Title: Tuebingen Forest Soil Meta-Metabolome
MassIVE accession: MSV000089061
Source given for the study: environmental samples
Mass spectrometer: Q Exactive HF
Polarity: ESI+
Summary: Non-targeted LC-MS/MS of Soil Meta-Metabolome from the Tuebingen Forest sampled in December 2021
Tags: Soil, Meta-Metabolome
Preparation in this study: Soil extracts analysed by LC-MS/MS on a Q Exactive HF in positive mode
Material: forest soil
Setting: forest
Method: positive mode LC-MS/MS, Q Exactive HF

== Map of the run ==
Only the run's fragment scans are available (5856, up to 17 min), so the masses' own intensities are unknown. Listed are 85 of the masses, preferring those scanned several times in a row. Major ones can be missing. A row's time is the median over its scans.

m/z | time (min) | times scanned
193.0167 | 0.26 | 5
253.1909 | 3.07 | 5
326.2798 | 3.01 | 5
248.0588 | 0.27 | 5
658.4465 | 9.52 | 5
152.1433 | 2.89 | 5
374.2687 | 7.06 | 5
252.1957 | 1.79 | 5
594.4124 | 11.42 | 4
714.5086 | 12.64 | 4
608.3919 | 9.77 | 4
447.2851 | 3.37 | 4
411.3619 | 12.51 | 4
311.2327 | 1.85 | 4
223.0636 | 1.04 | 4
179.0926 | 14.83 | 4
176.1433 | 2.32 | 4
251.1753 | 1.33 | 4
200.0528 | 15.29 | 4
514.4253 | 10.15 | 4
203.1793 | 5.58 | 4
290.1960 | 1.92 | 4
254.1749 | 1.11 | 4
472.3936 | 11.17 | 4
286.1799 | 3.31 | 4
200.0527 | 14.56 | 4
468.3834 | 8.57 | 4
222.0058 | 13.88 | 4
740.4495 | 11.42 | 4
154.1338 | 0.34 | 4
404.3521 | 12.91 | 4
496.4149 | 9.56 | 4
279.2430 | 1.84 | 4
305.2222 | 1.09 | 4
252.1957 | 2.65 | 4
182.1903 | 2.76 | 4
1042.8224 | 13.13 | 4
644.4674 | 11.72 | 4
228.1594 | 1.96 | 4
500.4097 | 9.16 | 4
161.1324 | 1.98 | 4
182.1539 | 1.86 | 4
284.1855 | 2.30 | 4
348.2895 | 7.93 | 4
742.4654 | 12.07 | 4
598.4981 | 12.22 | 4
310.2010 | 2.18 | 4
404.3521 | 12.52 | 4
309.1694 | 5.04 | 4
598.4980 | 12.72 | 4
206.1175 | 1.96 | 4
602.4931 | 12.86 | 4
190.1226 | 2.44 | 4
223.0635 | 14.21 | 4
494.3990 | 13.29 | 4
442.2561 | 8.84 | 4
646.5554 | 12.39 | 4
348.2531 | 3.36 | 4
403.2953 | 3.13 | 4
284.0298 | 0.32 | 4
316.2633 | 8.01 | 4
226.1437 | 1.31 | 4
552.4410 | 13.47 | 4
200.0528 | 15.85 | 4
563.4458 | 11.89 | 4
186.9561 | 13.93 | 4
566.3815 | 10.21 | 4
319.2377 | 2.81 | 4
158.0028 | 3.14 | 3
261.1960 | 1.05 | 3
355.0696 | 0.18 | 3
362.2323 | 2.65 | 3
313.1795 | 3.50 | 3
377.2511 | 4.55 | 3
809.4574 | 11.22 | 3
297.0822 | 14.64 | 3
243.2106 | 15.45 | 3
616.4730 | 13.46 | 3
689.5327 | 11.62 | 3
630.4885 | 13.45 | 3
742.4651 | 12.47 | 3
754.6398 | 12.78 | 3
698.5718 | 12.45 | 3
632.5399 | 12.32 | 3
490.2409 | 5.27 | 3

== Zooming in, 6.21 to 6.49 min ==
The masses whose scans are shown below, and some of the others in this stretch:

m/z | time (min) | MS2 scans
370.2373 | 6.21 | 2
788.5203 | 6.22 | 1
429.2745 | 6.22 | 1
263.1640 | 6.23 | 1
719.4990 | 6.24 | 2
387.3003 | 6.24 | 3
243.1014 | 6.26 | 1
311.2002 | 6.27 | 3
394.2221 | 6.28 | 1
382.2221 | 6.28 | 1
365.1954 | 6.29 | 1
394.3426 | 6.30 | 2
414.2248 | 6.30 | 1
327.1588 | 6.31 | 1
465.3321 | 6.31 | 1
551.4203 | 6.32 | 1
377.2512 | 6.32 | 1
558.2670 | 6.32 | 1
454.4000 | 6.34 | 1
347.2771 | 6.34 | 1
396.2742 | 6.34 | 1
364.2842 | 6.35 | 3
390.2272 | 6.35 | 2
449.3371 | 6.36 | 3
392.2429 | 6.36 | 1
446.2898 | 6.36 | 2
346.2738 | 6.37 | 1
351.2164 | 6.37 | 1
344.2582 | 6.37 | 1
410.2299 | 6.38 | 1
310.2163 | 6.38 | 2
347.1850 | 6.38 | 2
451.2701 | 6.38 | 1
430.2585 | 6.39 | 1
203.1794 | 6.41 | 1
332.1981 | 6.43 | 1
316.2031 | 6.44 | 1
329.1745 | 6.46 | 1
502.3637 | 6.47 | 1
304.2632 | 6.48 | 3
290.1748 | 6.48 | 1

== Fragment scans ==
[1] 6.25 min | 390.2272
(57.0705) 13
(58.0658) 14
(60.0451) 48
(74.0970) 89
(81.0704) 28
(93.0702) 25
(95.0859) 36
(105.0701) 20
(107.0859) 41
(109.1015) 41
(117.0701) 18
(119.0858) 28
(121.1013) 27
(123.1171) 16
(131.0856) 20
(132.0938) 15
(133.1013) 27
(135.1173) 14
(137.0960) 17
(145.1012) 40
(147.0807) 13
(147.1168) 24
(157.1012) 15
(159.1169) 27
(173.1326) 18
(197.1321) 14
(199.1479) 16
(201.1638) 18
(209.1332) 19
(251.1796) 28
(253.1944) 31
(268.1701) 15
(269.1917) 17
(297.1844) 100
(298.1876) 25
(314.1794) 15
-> Tentative composition C22H32NO5+.
Fragment ions: m/z 57.0705 C4H9+; m/z 58.0658 C3H8N+; m/z 60.0451 C2H6NO+; m/z 74.0970 C4H12N+; m/z 81.0704 C6H9+; m/z 93.0702 C7H9+; m/z 95.0859 C7H11+; m/z 105.0701 C8H9+; m/z 107.0859 C8H11+; m/z 109.1015 C8H13+; m/z 117.0701 C9H9+; m/z 119.0858 C9H11+; m/z 132.0938 C10H12+•; m/z 137.0960 C9H13O+; m/z 147.0807 C10H11O+; m/z 197.1321 C15H17+; m/z 199.1479 C15H19+; m/z 201.1638 C15H21+; m/z 209.1332 C16H17+; m/z 251.1796 C19H23+; m/z 253.1944 C19H25+; m/z 268.1701 C18H22NO+; m/z 297.1844 C20H25O2+

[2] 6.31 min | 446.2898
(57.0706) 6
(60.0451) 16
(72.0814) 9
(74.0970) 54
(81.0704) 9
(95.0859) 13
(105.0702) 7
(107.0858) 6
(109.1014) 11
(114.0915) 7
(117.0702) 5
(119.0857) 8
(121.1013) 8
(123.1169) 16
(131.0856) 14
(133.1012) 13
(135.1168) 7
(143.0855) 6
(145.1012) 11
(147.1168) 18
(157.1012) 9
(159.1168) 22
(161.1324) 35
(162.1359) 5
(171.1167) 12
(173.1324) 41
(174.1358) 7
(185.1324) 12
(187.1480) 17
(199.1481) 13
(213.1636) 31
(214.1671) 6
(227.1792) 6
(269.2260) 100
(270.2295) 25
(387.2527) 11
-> Ion formula C26H40NO5+; adduct and structure open.
Fragment ions: m/z 57.0706 C4H9+; m/z 60.0451 C2H6NO+; m/z 72.0814 C4H10N+; m/z 74.0970 C4H12N+; m/z 81.0704 C6H9+; m/z 95.0859 C7H11+; m/z 105.0702 C8H9+; m/z 107.0858 C8H11+; m/z 109.1014 C8H13+; m/z 114.0915 C6H12NO+; m/z 117.0702 C9H9+; m/z 119.0857 C9H11+; m/z 143.0855 C11H11+; m/z 187.1480 C14H19+; m/z 199.1481 C15H19+; m/z 213.1636 C16H21+; m/z 227.1792 C17H23+; m/z 269.2260 C20H29+; m/z 387.2527 C24H35O4+

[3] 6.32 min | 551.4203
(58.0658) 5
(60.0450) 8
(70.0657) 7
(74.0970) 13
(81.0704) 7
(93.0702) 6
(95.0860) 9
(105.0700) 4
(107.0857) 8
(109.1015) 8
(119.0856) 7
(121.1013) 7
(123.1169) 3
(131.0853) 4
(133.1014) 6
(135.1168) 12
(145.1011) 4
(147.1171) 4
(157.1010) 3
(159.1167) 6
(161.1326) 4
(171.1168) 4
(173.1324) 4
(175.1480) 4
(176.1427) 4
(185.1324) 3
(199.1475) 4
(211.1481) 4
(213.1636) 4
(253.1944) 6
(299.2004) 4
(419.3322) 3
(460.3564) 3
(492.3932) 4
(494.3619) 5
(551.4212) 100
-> Tentative composition C35H55N2O3+.
Fragment ions: m/z 58.0658 C3H8N+; m/z 60.0450 C2H6NO+; m/z 70.0657 C4H8N+; m/z 74.0970 C4H12N+; m/z 81.0704 C6H9+; m/z 93.0702 C7H9+; m/z 95.0860 C7H11+; m/z 105.0700 C8H9+; m/z 107.0857 C8H11+; m/z 109.1015 C8H13+; m/z 119.0856 C9H11+; m/z 175.1480 C13H19+; m/z 176.1427 C12H18N+; m/z 199.1475 C15H19+; m/z 211.1481 C16H19+; m/z 213.1636 C16H21+; m/z 253.1944 C19H25+; m/z 299.2004 C20H27O2+; m/z 419.3322 C30H43O+; m/z 494.3619 C32H48NO3+; m/z 551.4212 precursor

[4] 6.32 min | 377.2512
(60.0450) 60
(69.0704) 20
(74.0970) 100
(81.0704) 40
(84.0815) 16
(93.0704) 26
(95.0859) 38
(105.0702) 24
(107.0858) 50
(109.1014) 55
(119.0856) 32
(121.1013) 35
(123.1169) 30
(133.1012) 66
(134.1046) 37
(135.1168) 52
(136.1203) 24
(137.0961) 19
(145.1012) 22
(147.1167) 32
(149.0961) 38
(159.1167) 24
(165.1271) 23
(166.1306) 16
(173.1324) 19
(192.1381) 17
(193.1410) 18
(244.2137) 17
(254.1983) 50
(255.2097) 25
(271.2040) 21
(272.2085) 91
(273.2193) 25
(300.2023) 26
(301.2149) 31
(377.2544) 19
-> Ion formula C22H34NO4+; adduct and structure open. What was isolated is the M+1 isotope of that ion.

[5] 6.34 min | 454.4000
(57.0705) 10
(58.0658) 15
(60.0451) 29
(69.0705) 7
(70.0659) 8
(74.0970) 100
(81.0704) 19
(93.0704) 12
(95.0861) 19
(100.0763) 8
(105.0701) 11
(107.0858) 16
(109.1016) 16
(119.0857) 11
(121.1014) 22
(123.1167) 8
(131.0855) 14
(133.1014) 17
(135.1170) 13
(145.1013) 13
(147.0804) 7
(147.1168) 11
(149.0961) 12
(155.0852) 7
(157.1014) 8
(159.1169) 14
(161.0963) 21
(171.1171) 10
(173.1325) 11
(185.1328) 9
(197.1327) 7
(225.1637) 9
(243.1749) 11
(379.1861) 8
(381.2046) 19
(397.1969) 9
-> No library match. No formula scored well. Low-mass fragments fit 155.0852 C12H11+, 149.0961 C10H13O+, 119.0857 C9H11+, 109.1016 C8H13+, 107.0858 C8H11+, 105.0701 C8H9+, 93.0704 C7H9+, 81.0704 C6H9+.

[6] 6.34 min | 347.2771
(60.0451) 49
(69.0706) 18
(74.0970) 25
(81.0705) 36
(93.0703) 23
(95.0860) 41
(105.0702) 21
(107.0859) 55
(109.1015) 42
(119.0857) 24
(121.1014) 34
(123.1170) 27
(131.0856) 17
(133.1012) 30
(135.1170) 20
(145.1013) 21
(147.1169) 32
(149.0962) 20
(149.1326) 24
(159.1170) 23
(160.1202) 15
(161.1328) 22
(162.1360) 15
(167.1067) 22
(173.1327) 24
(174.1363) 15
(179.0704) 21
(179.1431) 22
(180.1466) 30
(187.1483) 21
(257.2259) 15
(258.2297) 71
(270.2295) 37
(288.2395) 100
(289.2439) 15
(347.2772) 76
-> Ion formula C22H36NO2+; adduct and structure open. Likely class: Prenol lipids. What was isolated is the M+1 isotope of that ion.

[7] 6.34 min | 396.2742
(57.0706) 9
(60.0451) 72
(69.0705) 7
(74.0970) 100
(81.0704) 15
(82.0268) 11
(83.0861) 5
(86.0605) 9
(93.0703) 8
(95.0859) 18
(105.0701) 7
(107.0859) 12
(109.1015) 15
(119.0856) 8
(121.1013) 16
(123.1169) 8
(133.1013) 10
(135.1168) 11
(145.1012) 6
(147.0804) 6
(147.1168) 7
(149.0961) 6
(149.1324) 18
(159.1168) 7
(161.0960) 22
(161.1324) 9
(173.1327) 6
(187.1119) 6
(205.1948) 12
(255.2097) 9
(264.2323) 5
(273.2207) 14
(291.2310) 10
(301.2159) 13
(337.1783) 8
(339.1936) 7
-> Ion formula C22H38NO5+; adduct and structure open.
Fragment ions: m/z 57.0706 C4H9+; m/z 69.0705 C5H9+; m/z 81.0704 C6H9+; m/z 83.0861 C6H11+; m/z 93.0703 C7H9+; m/z 95.0859 C7H11+; m/z 105.0701 C8H9+; m/z 107.0859 C8H11+; m/z 109.1015 C8H13+; m/z 119.0856 C9H11+; m/z 147.0804 C10H11O+; m/z 149.0961 C10H13O+; m/z 161.0960 C11H13O+; m/z 187.1119 C13H15O+; m/z 205.1948 C15H25+; m/z 264.2323 C17H30NO+; m/z 273.2207 C19H29O+; m/z 301.2159 C20H29O2+

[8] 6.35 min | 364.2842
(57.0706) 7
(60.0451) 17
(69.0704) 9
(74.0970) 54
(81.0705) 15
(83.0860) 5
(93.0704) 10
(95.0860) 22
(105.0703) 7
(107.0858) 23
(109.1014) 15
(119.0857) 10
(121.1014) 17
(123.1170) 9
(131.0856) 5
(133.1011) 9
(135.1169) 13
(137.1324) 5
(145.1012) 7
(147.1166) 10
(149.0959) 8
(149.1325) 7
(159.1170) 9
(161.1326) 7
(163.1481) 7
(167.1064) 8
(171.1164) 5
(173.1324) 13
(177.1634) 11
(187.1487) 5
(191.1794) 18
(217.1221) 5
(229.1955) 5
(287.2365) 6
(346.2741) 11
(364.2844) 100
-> Ion formula C22H38NO3+; adduct and structure open.
Fragment ions: m/z 57.0706 C4H9+; m/z 60.0451 C2H6NO+; m/z 69.0704 C5H9+; m/z 74.0970 C4H12N+; m/z 81.0705 C6H9+; m/z 83.0860 C6H11+; m/z 93.0704 C7H9+; m/z 95.0860 C7H11+; m/z 105.0703 C8H9+; m/z 107.0858 C8H11+; m/z 109.1014 C8H13+; m/z 119.0857 C9H11+; m/z 137.1324 C10H17+; m/z 149.0959 C10H13O+; m/z 163.1481 C12H19+; m/z 167.1064 C10H15O2+; m/z 177.1634 C13H21+; m/z 187.1487 C14H19+; m/z 191.1794 C14H23+; m/z 229.1955 C17H25+; m/z 287.2365 C20H31O+; m/z 346.2741 C22H36NO2+; m/z 364.2844 precursor

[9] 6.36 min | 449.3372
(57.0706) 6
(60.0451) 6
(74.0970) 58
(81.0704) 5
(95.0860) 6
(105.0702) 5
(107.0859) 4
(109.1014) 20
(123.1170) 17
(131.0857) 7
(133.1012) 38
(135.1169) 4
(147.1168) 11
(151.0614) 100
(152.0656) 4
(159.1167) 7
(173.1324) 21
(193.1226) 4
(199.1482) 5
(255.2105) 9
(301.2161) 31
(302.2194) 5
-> Tentative composition C26H45N2O4+. This ion alone may not settle the call.
Fragment ions: m/z 57.0706 C4H9+; m/z 60.0451 C2H6NO+; m/z 74.0970 C4H12N+; m/z 81.0704 C6H9+; m/z 95.0860 C7H11+; m/z 105.0702 C8H9+; m/z 107.0859 C8H11+; m/z 109.1014 C8H13+; m/z 193.1226 C12H17O2+; m/z 199.1482 C15H19+; m/z 255.2105 C19H27+; m/z 301.2161 C20H29O2+

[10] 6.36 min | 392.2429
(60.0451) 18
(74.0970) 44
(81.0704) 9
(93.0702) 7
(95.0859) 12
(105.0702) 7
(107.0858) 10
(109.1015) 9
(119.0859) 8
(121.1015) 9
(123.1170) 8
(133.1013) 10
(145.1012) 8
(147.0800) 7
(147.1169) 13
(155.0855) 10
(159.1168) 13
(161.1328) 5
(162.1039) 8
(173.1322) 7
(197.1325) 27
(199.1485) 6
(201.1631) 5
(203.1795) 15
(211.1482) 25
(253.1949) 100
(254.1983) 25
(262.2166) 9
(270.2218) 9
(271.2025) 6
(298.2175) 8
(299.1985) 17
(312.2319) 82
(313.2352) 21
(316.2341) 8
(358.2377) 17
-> Ion formula C22H34NO5+; adduct and structure open.
Fragment ions: m/z 60.0451 C2H6NO+; m/z 74.0970 C4H12N+; m/z 81.0704 C6H9+; m/z 93.0702 C7H9+; m/z 95.0859 C7H11+; m/z 105.0702 C8H9+; m/z 107.0858 C8H11+; m/z 109.1015 C8H13+; m/z 119.0859 C9H11+; m/z 147.0800 C10H11O+; m/z 155.0855 C12H11+; m/z 197.1325 C15H17+; m/z 199.1485 C15H19+; m/z 201.1631 C15H21+; m/z 203.1795 C15H23+; m/z 211.1482 C16H19+; m/z 253.1949 C19H25+; m/z 262.2166 C17H28NO+; m/z 270.2218 C19H28N+; m/z 298.2175 C20H28NO+; m/z 312.2319 C21H30NO+

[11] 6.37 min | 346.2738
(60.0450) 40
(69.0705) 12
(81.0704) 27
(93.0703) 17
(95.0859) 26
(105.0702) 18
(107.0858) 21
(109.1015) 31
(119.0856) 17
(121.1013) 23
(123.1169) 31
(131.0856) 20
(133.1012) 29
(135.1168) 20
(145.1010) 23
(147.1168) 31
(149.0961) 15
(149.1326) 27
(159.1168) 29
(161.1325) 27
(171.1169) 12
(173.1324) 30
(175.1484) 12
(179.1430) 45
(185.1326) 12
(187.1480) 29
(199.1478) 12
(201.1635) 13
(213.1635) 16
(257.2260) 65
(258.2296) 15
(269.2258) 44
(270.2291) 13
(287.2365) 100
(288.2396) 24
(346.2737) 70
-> Ion formula C22H36NO2+; adduct and structure open. Likely class: Prenol lipids.
Fragment ions: m/z 60.0450 C2H6NO+; m/z 69.0705 C5H9+; m/z 81.0704 C6H9+; m/z 93.0703 C7H9+; m/z 95.0859 C7H11+; m/z 105.0702 C8H9+; m/z 107.0858 C8H11+; m/z 109.1015 C8H13+; m/z 119.0856 C9H11+; m/z 149.0961 C10H13O+; m/z 175.1484 C13H19+; m/z 179.1430 C12H19O+; m/z 187.1480 C14H19+; m/z 199.1478 C15H19+; m/z 201.1635 C15H21+; m/z 213.1635 C16H21+; m/z 257.2260 C19H29+; m/z 269.2258 C20H29+; m/z 287.2365 C20H31O+; m/z 346.2737 precursor

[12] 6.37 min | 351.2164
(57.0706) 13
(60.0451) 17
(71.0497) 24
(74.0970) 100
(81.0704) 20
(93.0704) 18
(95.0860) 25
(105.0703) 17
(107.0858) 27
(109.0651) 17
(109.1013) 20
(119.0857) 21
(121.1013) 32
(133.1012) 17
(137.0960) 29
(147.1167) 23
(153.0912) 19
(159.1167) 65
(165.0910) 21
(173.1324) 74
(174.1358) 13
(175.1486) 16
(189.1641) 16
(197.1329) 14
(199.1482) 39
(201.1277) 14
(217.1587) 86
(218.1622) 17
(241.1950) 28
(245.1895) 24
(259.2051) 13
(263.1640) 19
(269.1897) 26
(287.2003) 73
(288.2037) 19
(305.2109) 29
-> Likely formula C20H30O5 ([M+H]+, ion C20H31O5+).
Fragment ions: m/z 57.0706 C4H9+; m/z 71.0497 C4H7O+; m/z 81.0704 C6H9+; m/z 93.0704 C7H9+; m/z 95.0860 C7H11+; m/z 105.0703 C8H9+; m/z 107.0858 C8H11+; m/z 109.0651 C7H9O+; m/z 109.1013 C8H13+; m/z 119.0857 C9H11+; m/z 137.0960 C9H13O+; m/z 153.0912 C9H13O2+; m/z 165.0910 C10H13O2+; m/z 175.1486 C13H19+; m/z 189.1641 C14H21+; m/z 199.1482 C15H19+; m/z 201.1277 C14H17O+; m/z 217.1587 C15H21O+; m/z 241.1950 C18H25+; m/z 245.1895 C17H25O+; m/z 259.2051 C18H27O+; m/z 263.1640 C16H23O3+; m/z 269.1897 C19H25O+; m/z 287.2003 C19H27O2+; m/z 305.2109 C19H29O3+

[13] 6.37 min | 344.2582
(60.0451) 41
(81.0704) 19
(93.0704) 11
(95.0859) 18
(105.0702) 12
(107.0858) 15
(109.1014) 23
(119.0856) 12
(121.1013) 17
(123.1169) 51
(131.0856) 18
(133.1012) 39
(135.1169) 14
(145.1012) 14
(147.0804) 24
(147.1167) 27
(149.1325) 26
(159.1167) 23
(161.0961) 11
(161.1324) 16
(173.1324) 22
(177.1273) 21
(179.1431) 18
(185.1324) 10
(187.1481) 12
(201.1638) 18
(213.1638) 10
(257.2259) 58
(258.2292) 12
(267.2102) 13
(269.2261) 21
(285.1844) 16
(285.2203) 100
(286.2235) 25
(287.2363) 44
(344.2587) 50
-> Likely formula C22H33NO2 ([M+H]+, ion C22H34NO2+).
Fragment ions: m/z 60.0451 C2H6NO+; m/z 81.0704 C6H9+; m/z 93.0704 C7H9+; m/z 95.0859 C7H11+; m/z 105.0702 C8H9+; m/z 107.0858 C8H11+; m/z 109.1014 C8H13+; m/z 119.0856 C9H11+; m/z 147.0804 C10H11O+; m/z 161.0961 C11H13O+; m/z 177.1273 C12H17O+; m/z 179.1431 C12H19O+; m/z 187.1481 C14H19+; m/z 201.1638 C15H21+; m/z 213.1638 C16H21+; m/z 257.2259 C19H29+; m/z 267.2102 C20H27+; m/z 269.2261 C20H29+; m/z 285.1844 C19H25O2+; m/z 287.2363 C20H31O+; m/z 344.2587 precursor

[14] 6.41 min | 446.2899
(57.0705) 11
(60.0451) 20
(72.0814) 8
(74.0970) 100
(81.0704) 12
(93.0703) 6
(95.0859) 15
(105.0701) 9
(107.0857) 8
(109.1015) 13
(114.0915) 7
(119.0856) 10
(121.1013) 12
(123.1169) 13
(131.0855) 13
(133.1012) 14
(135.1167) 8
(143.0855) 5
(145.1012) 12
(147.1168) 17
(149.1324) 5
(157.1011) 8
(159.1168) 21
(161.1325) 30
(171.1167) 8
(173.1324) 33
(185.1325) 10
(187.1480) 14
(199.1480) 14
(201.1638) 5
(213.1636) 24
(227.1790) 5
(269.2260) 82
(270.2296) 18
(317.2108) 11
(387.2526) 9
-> Ion formula C26H40NO5+; adduct and structure open.
Fragment ions: m/z 57.0705 C4H9+; m/z 60.0451 C2H6NO+; m/z 72.0814 C4H10N+; m/z 74.0970 C4H12N+; m/z 81.0704 C6H9+; m/z 93.0703 C7H9+; m/z 95.0859 C7H11+; m/z 105.0701 C8H9+; m/z 107.0857 C8H11+; m/z 109.1015 C8H13+; m/z 114.0915 C6H12NO+; m/z 119.0856 C9H11+; m/z 143.0855 C11H11+; m/z 187.1480 C14H19+; m/z 199.1480 C15H19+; m/z 201.1638 C15H21+; m/z 213.1636 C16H21+; m/z 227.1790 C17H23+; m/z 269.2260 C20H29+; m/z 317.2108 C20H29O3+; m/z 387.2526 C24H35O4+

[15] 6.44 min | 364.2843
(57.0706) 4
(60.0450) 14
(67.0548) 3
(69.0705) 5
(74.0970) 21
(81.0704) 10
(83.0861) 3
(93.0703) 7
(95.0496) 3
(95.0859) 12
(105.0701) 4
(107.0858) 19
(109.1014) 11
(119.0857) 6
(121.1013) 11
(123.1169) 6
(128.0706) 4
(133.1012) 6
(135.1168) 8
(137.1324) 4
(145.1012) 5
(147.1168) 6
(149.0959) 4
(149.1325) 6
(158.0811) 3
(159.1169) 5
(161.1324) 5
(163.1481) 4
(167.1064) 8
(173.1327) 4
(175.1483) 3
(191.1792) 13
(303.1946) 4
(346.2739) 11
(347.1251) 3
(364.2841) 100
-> Ion formula C22H38NO3+; adduct and structure open.
Fragment ions: m/z 57.0706 C4H9+; m/z 60.0450 C2H6NO+; m/z 67.0548 C5H7+; m/z 69.0705 C5H9+; m/z 74.0970 C4H12N+; m/z 81.0704 C6H9+; m/z 83.0861 C6H11+; m/z 93.0703 C7H9+; m/z 95.0496 C6H7O+; m/z 95.0859 C7H11+; m/z 105.0701 C8H9+; m/z 107.0858 C8H11+; m/z 109.1014 C8H13+; m/z 119.0857 C9H11+; m/z 128.0706 C6H10NO2+; m/z 137.1324 C10H17+; m/z 149.0959 C10H13O+; m/z 158.0811 C7H12NO3+; m/z 163.1481 C12H19+; m/z 167.1064 C10H15O2+; m/z 175.1483 C13H19+; m/z 191.1792 C14H23+; m/z 346.2739 C22H36NO2+; m/z 364.2841 precursor

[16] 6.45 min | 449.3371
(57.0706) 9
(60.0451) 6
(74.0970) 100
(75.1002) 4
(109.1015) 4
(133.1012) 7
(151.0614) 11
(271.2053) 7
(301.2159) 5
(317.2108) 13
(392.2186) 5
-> Ion formula C26H45N2O4+; adduct and structure open. This ion alone may not settle the call.
Fragment ions: m/z 57.0706 C4H9+; m/z 60.0451 C2H6NO+; m/z 74.0970 C4H12N+; m/z 109.1015 C8H13+; m/z 271.2053 C19H27O+; m/z 301.2159 C20H29O2+; m/z 317.2108 C20H29O3+

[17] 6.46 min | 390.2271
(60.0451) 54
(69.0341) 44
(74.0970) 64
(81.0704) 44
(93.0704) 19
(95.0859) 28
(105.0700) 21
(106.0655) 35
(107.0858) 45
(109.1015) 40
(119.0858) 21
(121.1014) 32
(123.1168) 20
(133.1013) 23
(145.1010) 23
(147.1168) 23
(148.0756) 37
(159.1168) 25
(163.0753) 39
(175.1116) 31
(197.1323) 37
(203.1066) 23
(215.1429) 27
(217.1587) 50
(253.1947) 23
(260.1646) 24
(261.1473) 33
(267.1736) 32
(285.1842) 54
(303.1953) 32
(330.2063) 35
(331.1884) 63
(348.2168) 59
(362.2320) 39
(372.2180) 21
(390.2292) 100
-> Ion formula C22H32NO5+; adduct and structure open.
Fragment ions: m/z 60.0451 C2H6NO+; m/z 69.0341 C4H5O+; m/z 74.0970 C4H12N+; m/z 81.0704 C6H9+; m/z 93.0704 C7H9+; m/z 95.0859 C7H11+; m/z 105.0700 C8H9+; m/z 106.0655 C7H8N+; m/z 107.0858 C8H11+; m/z 109.1015 C8H13+; m/z 119.0858 C9H11+; m/z 148.0756 C9H10NO+; m/z 163.0753 C10H11O2+; m/z 175.1116 C12H15O+; m/z 197.1323 C15H17+; m/z 203.1066 C13H15O2+; m/z 215.1429 C15H19O+; m/z 217.1587 C15H21O+; m/z 253.1947 C19H25+; m/z 260.1646 C16H22NO2+; m/z 303.1953 C19H27O3+; m/z 330.2063 C20H28NO3+; m/z 348.2168 C20H30NO4+; m/z 362.2320 C21H32NO4+; m/z 372.2180 C22H30NO4+; m/z 390.2292 precursor

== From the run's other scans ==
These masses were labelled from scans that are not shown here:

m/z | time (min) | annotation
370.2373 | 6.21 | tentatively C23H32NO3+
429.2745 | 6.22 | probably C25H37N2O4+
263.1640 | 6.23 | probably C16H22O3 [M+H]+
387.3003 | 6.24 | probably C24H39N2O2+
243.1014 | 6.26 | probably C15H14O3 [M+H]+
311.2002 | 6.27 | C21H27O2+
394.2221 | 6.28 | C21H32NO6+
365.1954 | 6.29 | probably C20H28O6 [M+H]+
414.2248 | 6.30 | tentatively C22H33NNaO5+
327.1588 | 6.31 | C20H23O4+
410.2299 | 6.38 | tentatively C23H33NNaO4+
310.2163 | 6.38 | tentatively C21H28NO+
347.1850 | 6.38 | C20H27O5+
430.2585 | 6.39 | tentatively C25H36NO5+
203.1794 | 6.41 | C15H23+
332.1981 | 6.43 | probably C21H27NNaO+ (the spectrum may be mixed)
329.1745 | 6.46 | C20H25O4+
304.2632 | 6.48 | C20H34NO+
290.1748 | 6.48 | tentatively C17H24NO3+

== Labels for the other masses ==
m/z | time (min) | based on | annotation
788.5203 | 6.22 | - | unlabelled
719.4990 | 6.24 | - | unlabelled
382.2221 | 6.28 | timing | probably [M+NH4]+ of the molecule that gives 365.1954 (C20H28O6)
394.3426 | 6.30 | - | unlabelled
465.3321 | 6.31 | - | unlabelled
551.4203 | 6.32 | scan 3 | tentatively C35H55N2O3+
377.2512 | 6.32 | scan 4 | perhaps an isotope peak of C22H34NO4+
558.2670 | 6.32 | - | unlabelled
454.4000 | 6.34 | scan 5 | unlabelled
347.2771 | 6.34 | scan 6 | perhaps an isotope peak of C22H36NO2+
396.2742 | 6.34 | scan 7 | C22H38NO5+
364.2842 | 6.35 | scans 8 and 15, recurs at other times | C22H38NO3+ (perhaps background, or a peak's tail)
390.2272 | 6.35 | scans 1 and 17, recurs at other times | tentatively C22H32NO5+ (perhaps background, or a peak's tail)
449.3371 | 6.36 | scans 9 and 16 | tentatively C26H45N2O4+
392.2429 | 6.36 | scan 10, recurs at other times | C22H34NO5+ (perhaps background, or a peak's tail)
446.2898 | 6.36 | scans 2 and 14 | C26H40NO5+
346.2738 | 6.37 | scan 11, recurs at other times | C22H36NO2+ (perhaps background, or a peak's tail)
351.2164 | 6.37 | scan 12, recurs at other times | probably C20H30O5 [M+H]+ (perhaps background, or a peak's tail)
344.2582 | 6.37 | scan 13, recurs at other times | probably C22H33NO2 [M+H]+ (perhaps background, or a peak's tail)
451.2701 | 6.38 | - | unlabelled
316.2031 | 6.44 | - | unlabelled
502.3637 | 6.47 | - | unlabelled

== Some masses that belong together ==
- At 6.29 min, 2 masses probably come from one molecule, C20H28O6: 365.1954 [M+H]+ and 382.2221 [M+NH4]+.